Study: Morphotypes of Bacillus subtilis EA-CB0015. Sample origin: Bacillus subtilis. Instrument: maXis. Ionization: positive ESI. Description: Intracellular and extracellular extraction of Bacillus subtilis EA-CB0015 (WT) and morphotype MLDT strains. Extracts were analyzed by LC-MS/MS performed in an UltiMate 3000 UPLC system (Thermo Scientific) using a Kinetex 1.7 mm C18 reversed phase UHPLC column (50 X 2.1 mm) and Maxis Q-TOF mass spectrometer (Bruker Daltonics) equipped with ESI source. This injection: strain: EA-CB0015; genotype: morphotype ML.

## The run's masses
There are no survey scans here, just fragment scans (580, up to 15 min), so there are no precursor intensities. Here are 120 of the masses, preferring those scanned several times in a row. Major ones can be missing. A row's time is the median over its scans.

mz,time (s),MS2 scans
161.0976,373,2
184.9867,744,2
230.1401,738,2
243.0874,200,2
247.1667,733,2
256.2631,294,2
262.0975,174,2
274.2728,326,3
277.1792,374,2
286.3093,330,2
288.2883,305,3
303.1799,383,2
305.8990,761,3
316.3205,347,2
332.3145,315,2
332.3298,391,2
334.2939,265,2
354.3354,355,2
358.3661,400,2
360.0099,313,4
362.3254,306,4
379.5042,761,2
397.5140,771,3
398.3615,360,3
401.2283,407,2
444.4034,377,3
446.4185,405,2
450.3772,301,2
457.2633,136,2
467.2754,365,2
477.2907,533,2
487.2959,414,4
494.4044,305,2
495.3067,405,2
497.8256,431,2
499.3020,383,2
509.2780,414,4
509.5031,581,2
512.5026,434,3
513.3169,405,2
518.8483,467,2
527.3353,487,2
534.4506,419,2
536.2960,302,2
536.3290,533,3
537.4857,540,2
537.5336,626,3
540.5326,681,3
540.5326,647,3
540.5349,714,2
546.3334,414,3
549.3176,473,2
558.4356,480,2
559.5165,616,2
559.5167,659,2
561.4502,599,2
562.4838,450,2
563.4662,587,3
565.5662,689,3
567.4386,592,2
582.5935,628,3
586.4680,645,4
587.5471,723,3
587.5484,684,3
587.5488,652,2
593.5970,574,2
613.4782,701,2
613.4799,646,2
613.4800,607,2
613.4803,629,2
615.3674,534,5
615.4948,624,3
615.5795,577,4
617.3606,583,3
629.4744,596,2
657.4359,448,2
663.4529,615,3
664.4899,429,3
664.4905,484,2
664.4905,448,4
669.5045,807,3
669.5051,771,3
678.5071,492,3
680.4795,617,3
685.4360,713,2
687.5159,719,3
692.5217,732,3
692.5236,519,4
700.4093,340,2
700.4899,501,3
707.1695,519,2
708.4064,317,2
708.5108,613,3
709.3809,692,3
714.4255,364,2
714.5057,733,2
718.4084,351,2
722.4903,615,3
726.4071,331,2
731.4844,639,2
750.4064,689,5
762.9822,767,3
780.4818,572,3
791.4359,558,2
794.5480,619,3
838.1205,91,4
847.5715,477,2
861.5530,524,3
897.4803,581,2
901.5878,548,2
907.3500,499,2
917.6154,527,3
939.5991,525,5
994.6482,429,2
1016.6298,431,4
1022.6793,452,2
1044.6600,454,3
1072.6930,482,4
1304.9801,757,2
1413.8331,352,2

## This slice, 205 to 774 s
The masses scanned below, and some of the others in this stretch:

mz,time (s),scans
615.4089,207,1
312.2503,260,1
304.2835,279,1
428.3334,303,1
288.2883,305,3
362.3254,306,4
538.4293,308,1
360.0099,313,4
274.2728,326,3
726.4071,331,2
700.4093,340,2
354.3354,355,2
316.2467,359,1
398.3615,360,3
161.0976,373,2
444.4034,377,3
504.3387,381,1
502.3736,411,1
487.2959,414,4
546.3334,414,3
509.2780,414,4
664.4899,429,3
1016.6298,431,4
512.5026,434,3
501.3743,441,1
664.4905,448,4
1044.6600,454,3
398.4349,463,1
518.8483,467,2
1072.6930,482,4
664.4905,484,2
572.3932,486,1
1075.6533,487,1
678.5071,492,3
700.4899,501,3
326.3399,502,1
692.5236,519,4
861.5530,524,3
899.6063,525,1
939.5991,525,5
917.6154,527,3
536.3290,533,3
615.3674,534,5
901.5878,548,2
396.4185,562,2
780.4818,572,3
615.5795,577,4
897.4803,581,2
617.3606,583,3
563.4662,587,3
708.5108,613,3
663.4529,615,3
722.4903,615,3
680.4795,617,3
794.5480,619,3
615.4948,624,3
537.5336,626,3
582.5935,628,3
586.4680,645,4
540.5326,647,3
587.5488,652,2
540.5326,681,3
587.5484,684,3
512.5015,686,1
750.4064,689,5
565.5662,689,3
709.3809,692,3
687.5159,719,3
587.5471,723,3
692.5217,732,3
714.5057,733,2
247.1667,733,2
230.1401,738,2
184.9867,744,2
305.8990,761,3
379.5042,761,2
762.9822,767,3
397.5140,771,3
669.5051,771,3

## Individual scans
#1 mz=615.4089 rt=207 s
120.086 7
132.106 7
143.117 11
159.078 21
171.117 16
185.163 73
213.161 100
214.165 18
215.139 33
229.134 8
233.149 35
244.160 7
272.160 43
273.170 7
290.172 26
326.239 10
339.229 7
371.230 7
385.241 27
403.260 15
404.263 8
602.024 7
C29H55N6O8+; most likely C29H54N6O8 as [M+H]+. No structure assigned. (p = 0.90). Likely class: Carboxylic acids and derivatives. This scan alone may not settle the call.
Annotated peaks: 143.117 = C7H15N2O+; 159.078 = C6H11N2O3+; 171.117 = C13H15+; 213.161 = C11H21N2O2+; 215.139 = C10H19N2O3+; 229.134 = C14H17N2O+; 233.149 = C10H21N2O4+; 290.172 = C12H24N3O5+; 326.239 = C12H32N5O5+; 339.229 = C18H31N2O4+; 371.230 = C17H31N4O5+; 385.241 = C13H33N6O7+; 404.263 = C20H38NO7+

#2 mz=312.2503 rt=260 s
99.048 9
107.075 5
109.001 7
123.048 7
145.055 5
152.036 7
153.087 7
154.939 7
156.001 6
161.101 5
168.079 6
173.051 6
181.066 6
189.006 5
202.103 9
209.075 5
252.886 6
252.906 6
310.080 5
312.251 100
Ion formula C16H35NNaO3+; adduct and structure open. Another ion of the same compound would help confirm this.

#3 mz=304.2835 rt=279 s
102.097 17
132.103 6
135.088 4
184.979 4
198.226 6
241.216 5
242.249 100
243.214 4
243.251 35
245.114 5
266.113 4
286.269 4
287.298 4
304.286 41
Ion formula probably C17H38NO3+. (p = 0.81).
Annotated peaks: 132.103 = C6H14NO2+; 241.216 = C15H29O2+; 242.249 = C15H32NO+ (loss of C2H6O2); 304.286 = precursor

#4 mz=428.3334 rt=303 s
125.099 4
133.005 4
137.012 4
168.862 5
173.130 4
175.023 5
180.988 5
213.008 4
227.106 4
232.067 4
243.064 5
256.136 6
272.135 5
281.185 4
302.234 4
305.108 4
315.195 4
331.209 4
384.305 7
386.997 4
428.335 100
Ion formula C22H47NNaO5+; adduct and structure open. Another ion of the same compound would help confirm this.

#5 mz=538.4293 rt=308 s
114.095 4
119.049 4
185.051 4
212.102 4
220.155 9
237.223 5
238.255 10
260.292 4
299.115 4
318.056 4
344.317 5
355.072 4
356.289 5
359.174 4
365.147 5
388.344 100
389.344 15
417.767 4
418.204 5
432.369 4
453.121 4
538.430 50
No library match. Tentative formulas, best first: C28H60NO8+, score 0.22.

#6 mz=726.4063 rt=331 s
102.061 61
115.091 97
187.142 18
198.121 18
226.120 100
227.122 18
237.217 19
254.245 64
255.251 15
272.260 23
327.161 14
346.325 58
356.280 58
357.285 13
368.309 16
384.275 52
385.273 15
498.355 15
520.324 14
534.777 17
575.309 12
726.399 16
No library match. No formula scored well.

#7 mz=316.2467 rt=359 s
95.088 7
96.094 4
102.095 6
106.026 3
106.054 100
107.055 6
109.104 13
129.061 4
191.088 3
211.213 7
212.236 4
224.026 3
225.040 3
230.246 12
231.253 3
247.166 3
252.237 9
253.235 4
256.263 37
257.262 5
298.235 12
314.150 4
Ion formula C17H34NO4+; adduct and structure open. Some main peaks are unassigned, so the spectrum may be mixed.

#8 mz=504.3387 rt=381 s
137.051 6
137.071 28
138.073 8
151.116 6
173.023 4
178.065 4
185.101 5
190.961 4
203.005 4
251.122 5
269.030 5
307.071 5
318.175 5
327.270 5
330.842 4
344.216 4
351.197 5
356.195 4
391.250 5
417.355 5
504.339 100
Ion formula probably C26H47N3NaO5+. Another ion of the same compound would help confirm this.

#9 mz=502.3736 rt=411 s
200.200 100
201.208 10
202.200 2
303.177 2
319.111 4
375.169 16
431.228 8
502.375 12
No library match. Tentative formulas, best first: C27H52NO7+, score 0.20.

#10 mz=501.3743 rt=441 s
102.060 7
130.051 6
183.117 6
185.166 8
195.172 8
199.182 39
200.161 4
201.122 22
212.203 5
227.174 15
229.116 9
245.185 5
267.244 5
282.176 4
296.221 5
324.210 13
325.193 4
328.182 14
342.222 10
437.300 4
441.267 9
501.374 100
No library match. No formula scored well.

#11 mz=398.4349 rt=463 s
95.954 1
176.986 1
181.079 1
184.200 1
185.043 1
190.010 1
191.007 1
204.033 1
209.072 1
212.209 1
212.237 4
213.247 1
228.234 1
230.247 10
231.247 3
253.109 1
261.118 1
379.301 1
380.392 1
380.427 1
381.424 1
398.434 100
Ion formula probably C26H56NO+. (p = 0.83).
Annotated peaks: 212.237 = C14H30N+; 228.234 = C14H30NO+; 230.247 = C14H32NO+; 380.427 = C26H54N+ (loss of H2O); 398.434 = precursor
Structure candidates for C26H55NO [M+H]+, most likely first: 0.21 2-(didodecylamino)ethanol, CCCCCCCCCCCCN(CCO)CCCCCCCCCCCC; 0.03 N-dodecyl-N-ethyldodecan-1-amine oxide, CCCCCCCCCCCC[N+]([O-])(CC)CCCCCCCCCCCC; 0.76 none of these

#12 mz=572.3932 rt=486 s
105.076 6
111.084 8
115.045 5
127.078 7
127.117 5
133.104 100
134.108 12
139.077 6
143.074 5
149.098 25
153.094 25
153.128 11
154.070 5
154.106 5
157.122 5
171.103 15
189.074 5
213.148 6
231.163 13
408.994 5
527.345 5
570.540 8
Ion formula probably C34H54NO6+. This scan alone may not settle the call. Some main peaks are unassigned, so the spectrum may be mixed.

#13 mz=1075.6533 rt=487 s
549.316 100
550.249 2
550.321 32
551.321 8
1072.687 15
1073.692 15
Ion formula probably C64H92NaO12+. Another ion of the same compound would help confirm this. Some main peaks are unassigned, so the spectrum may be mixed.

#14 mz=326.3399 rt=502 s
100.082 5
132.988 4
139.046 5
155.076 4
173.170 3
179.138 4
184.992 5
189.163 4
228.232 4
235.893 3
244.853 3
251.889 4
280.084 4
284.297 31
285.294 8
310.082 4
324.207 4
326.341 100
Ion formula probably C21H44NO+. This scan alone may not settle the call.

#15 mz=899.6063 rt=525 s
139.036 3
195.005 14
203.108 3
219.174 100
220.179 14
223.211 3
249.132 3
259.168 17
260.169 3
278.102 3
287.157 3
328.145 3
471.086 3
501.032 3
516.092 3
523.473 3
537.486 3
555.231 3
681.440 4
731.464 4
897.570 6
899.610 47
Ion formula probably C56H83O9+. Another ion of the same compound would help confirm this. (p = 0.64).
Annotated peaks: 219.174 = C15H23O+; 259.168 = C17H23O2+; 899.610 = precursor

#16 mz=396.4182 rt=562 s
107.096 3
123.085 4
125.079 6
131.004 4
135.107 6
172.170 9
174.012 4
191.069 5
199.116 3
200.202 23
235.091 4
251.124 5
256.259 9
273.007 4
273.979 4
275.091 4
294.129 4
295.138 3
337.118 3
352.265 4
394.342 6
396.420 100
Ion formula probably C26H54NO+. This scan alone may not settle the call.

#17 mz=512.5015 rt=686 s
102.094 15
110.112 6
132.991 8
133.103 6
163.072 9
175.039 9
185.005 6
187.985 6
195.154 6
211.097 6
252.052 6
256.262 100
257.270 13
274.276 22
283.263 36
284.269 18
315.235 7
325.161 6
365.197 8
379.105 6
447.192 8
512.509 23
Ion formula probably C32H66NO3+. (p = 0.82).
Annotated peaks: 256.262 = C16H34NO+; 274.276 = C16H36NO2+; 283.263 = C18H35O2+; 512.509 = precursor

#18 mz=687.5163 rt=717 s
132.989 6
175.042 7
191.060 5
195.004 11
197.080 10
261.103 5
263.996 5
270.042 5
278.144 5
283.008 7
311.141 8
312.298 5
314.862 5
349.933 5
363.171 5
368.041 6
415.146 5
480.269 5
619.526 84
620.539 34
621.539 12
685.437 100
Likely inorganic or metal-containing ion. This scan alone may not settle the call. (p = 0.78)

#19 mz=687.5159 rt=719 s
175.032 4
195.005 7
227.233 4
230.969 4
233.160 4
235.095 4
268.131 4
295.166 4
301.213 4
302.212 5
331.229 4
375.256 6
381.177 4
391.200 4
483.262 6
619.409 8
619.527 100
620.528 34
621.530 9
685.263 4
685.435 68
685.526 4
Likely inorganic or metal-containing ion. (p = 0.80)

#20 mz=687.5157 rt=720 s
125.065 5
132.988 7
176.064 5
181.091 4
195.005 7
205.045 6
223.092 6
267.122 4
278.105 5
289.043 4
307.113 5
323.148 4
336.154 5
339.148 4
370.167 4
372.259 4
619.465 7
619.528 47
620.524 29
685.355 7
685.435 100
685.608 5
Likely inorganic or metal-containing ion. This scan alone may not settle the call. (p = 0.77)

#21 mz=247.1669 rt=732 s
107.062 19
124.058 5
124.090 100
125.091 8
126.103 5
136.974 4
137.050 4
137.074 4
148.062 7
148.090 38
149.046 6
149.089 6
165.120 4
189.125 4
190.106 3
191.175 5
Ion formula probably C16H23O2+. (p = 0.54)

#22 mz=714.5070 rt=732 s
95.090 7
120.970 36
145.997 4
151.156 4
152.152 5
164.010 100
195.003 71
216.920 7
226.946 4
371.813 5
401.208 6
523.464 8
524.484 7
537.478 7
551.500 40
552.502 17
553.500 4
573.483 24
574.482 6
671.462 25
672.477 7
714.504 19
C37H74NNaO8P+; most likely C37H74NO8P as [M+Na]+. No structure assigned. (p = 0.88). Likely class: Glycerophospholipids.
Annotated peaks: 120.970 = C2H2O4P+; 145.997 = C2H6NNaO3P+; 195.003 = C3H9NaO6P+; 401.208 = C18H35NaO6P+; 671.462 = C35H69NaO8P+ (loss of C2H5N); 714.504 = precursor

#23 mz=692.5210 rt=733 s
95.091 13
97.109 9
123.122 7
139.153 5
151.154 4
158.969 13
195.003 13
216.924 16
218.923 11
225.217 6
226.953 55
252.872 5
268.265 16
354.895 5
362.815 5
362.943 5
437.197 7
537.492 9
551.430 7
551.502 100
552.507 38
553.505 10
Elutes with scan 22, and the two masses fit one molecule, C37H74NO8P, as [M+Na]+ there and [M+H]+ here. Level 3: PE 32:0 | C37H74NO8P | [M+H]+. Sum composition; the individual chains are not resolved.
Annotated peaks: 158.969 = CH4O7P+; 268.265 = C17H34NO+; 537.492 = C34H65O4+; 551.502 = C35H67O4+

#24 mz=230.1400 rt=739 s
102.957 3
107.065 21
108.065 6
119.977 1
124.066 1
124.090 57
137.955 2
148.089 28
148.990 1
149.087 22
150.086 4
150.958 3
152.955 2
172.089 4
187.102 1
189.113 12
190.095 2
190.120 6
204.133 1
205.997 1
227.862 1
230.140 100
Ion formula C12H16N5+; adduct and structure open. This scan alone may not settle the call.

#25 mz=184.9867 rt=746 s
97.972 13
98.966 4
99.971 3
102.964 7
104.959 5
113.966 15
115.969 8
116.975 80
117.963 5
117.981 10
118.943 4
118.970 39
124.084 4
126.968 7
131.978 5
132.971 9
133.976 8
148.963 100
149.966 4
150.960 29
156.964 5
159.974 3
Likely inorganic or metal-containing ion. (p = 0.80)

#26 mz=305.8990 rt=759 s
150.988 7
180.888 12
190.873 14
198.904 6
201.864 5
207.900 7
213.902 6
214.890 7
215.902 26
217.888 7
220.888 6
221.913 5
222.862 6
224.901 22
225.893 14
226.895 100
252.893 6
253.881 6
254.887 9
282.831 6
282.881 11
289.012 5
Likely inorganic or metal-containing ion. This scan alone may not settle the call. (p = 0.78)

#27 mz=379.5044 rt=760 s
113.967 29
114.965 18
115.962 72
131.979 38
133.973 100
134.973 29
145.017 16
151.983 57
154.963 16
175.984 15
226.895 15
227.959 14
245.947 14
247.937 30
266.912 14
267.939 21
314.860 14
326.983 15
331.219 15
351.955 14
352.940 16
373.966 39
Likely inorganic or metal-containing ion. This scan alone may not settle the call. (p = 0.78)

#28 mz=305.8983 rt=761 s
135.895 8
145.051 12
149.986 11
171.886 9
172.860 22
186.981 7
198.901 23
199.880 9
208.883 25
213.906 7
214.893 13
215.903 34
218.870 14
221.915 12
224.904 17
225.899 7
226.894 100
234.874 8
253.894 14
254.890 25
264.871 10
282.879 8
Likely inorganic or metal-containing ion. This scan alone may not settle the call. (p = 0.78)

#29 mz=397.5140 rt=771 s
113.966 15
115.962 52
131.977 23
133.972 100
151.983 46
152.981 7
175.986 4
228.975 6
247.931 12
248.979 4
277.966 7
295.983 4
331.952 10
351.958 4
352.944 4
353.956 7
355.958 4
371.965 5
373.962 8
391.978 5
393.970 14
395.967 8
Likely inorganic or metal-containing ion. (p = 0.80)

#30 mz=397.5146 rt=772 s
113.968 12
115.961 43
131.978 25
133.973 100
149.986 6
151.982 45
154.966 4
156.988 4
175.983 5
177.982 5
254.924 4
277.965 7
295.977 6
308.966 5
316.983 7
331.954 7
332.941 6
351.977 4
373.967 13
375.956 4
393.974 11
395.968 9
Likely inorganic or metal-containing ion. (p = 0.80)

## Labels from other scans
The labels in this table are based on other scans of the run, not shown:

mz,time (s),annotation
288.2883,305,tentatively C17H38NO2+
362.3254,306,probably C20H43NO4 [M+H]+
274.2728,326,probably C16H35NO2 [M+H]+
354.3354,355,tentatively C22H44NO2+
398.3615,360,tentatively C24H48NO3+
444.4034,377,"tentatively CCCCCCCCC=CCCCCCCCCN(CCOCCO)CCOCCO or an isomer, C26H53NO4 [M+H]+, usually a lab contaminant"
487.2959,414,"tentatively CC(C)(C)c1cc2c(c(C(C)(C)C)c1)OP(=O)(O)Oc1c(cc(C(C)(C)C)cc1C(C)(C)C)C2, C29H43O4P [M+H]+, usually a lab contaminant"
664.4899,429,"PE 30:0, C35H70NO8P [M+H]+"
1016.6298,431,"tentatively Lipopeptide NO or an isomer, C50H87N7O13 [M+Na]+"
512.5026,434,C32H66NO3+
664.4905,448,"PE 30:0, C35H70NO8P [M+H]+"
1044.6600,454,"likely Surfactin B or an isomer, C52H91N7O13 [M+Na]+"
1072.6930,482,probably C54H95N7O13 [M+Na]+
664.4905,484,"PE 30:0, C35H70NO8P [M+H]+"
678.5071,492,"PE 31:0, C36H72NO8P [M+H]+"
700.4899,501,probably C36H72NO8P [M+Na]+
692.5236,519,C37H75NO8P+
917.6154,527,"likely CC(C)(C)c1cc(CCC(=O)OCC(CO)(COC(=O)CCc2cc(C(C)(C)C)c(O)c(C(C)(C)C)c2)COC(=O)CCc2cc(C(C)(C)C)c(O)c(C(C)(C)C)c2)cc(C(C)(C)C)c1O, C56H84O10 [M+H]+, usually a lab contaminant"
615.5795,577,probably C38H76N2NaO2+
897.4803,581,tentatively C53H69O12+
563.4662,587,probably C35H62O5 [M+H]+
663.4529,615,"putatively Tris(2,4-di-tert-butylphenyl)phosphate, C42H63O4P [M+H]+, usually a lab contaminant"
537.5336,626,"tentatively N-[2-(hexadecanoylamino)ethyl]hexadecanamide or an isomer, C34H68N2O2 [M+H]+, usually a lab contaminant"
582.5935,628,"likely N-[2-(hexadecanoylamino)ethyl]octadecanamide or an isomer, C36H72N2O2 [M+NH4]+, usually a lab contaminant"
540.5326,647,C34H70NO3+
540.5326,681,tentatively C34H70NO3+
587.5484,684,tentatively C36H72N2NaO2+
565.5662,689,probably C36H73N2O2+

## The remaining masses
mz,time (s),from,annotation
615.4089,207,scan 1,probably C29H54N6O8 [M+H]+
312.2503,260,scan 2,probably C16H35NNaO3+
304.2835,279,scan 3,tentatively C17H38NO3+
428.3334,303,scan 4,probably C22H47NNaO5+
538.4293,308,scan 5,unknown
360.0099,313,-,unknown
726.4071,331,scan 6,unknown
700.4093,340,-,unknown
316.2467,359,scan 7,probably C17H34NO4+ (the spectrum may be mixed)
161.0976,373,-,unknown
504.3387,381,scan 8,tentatively C26H47N3NaO5+
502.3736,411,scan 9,unknown
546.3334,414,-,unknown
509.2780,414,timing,"probably [M+Na]+ of the molecule that gives 487.2959 (C29H43O4P), usually a lab contaminant"
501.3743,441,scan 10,unknown
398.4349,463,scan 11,tentatively C26H56NO+
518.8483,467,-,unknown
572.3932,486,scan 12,tentatively C34H54NO6+ (the spectrum may be mixed)
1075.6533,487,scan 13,tentatively C64H92NaO12+ (the spectrum may be mixed)
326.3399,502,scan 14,tentatively C21H44NO+
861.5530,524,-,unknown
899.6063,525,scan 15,tentatively C56H83O9+
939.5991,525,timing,"probably [M+Na]+ of the molecule that gives 917.6154 (C56H84O10), usually a lab contaminant"
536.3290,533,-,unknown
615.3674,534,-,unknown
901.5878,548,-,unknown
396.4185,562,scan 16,tentatively C26H54NO+
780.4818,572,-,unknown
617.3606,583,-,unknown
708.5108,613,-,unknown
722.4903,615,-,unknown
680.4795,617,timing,"probably [M+NH4]+ of the molecule that gives 663.4529 (putatively Tris(2,4-di-tert-butylphenyl)phosphate), usually a lab contaminant"
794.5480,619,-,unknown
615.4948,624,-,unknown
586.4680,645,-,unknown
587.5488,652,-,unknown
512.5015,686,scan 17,tentatively C32H66NO3+
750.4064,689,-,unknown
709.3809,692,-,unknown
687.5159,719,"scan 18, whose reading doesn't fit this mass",unknown
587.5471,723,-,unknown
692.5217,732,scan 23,"PE 32:0, C37H74NO8P [M+H]+"
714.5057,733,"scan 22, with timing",probably [M+Na]+ of the molecule that gives 692.5217 (PE 32:0)
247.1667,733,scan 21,tentatively C16H23O2+
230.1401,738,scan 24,probably C12H16N5+
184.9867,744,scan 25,probably an inorganic or metal-containing ion
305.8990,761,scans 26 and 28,probably an inorganic or metal-containing ion
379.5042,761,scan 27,probably an inorganic or metal-containing ion
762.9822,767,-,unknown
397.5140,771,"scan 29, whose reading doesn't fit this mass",unknown
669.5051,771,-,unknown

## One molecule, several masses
- At 414 s, 2 masses probably come from one molecule, tentatively CC(C)(C)c1cc2c(c(C(C)(C)C)c1)OP(=O)(O)Oc1c(cc(C(C)(C)C)cc1C(C)(C)C)C2 (C29H43O4P), usually a lab contaminant: 487.2959 [M+H]+ and 509.2780 [M+Na]+.
- At 527 s, 2 masses probably come from one molecule, likely CC(C)(C)c1cc(CCC(=O)OCC(CO)(COC(=O)CCc2cc(C(C)(C)C)c(O)c(C(C)(C)C)c2)COC(=O)CCc2cc(C(C)(C)C)c(O)c(C(C)(C)C)c2)cc(C(C)(C)C)c1O (C56H84O10), usually a lab contaminant: 917.6154 [M+H]+ and 939.5991 [M+Na]+.
- At 615 s, 2 masses probably come from one molecule, putatively Tris(2,4-di-tert-butylphenyl)phosphate (C42H63O4P), usually a lab contaminant: 663.4529 [M+H]+ and 680.4795 [M+NH4]+.
- At 732 s, 2 masses probably come from one molecule, PE 32:0 (C37H74NO8P): 692.5217 [M+H]+ and 714.5057 [M+Na]+.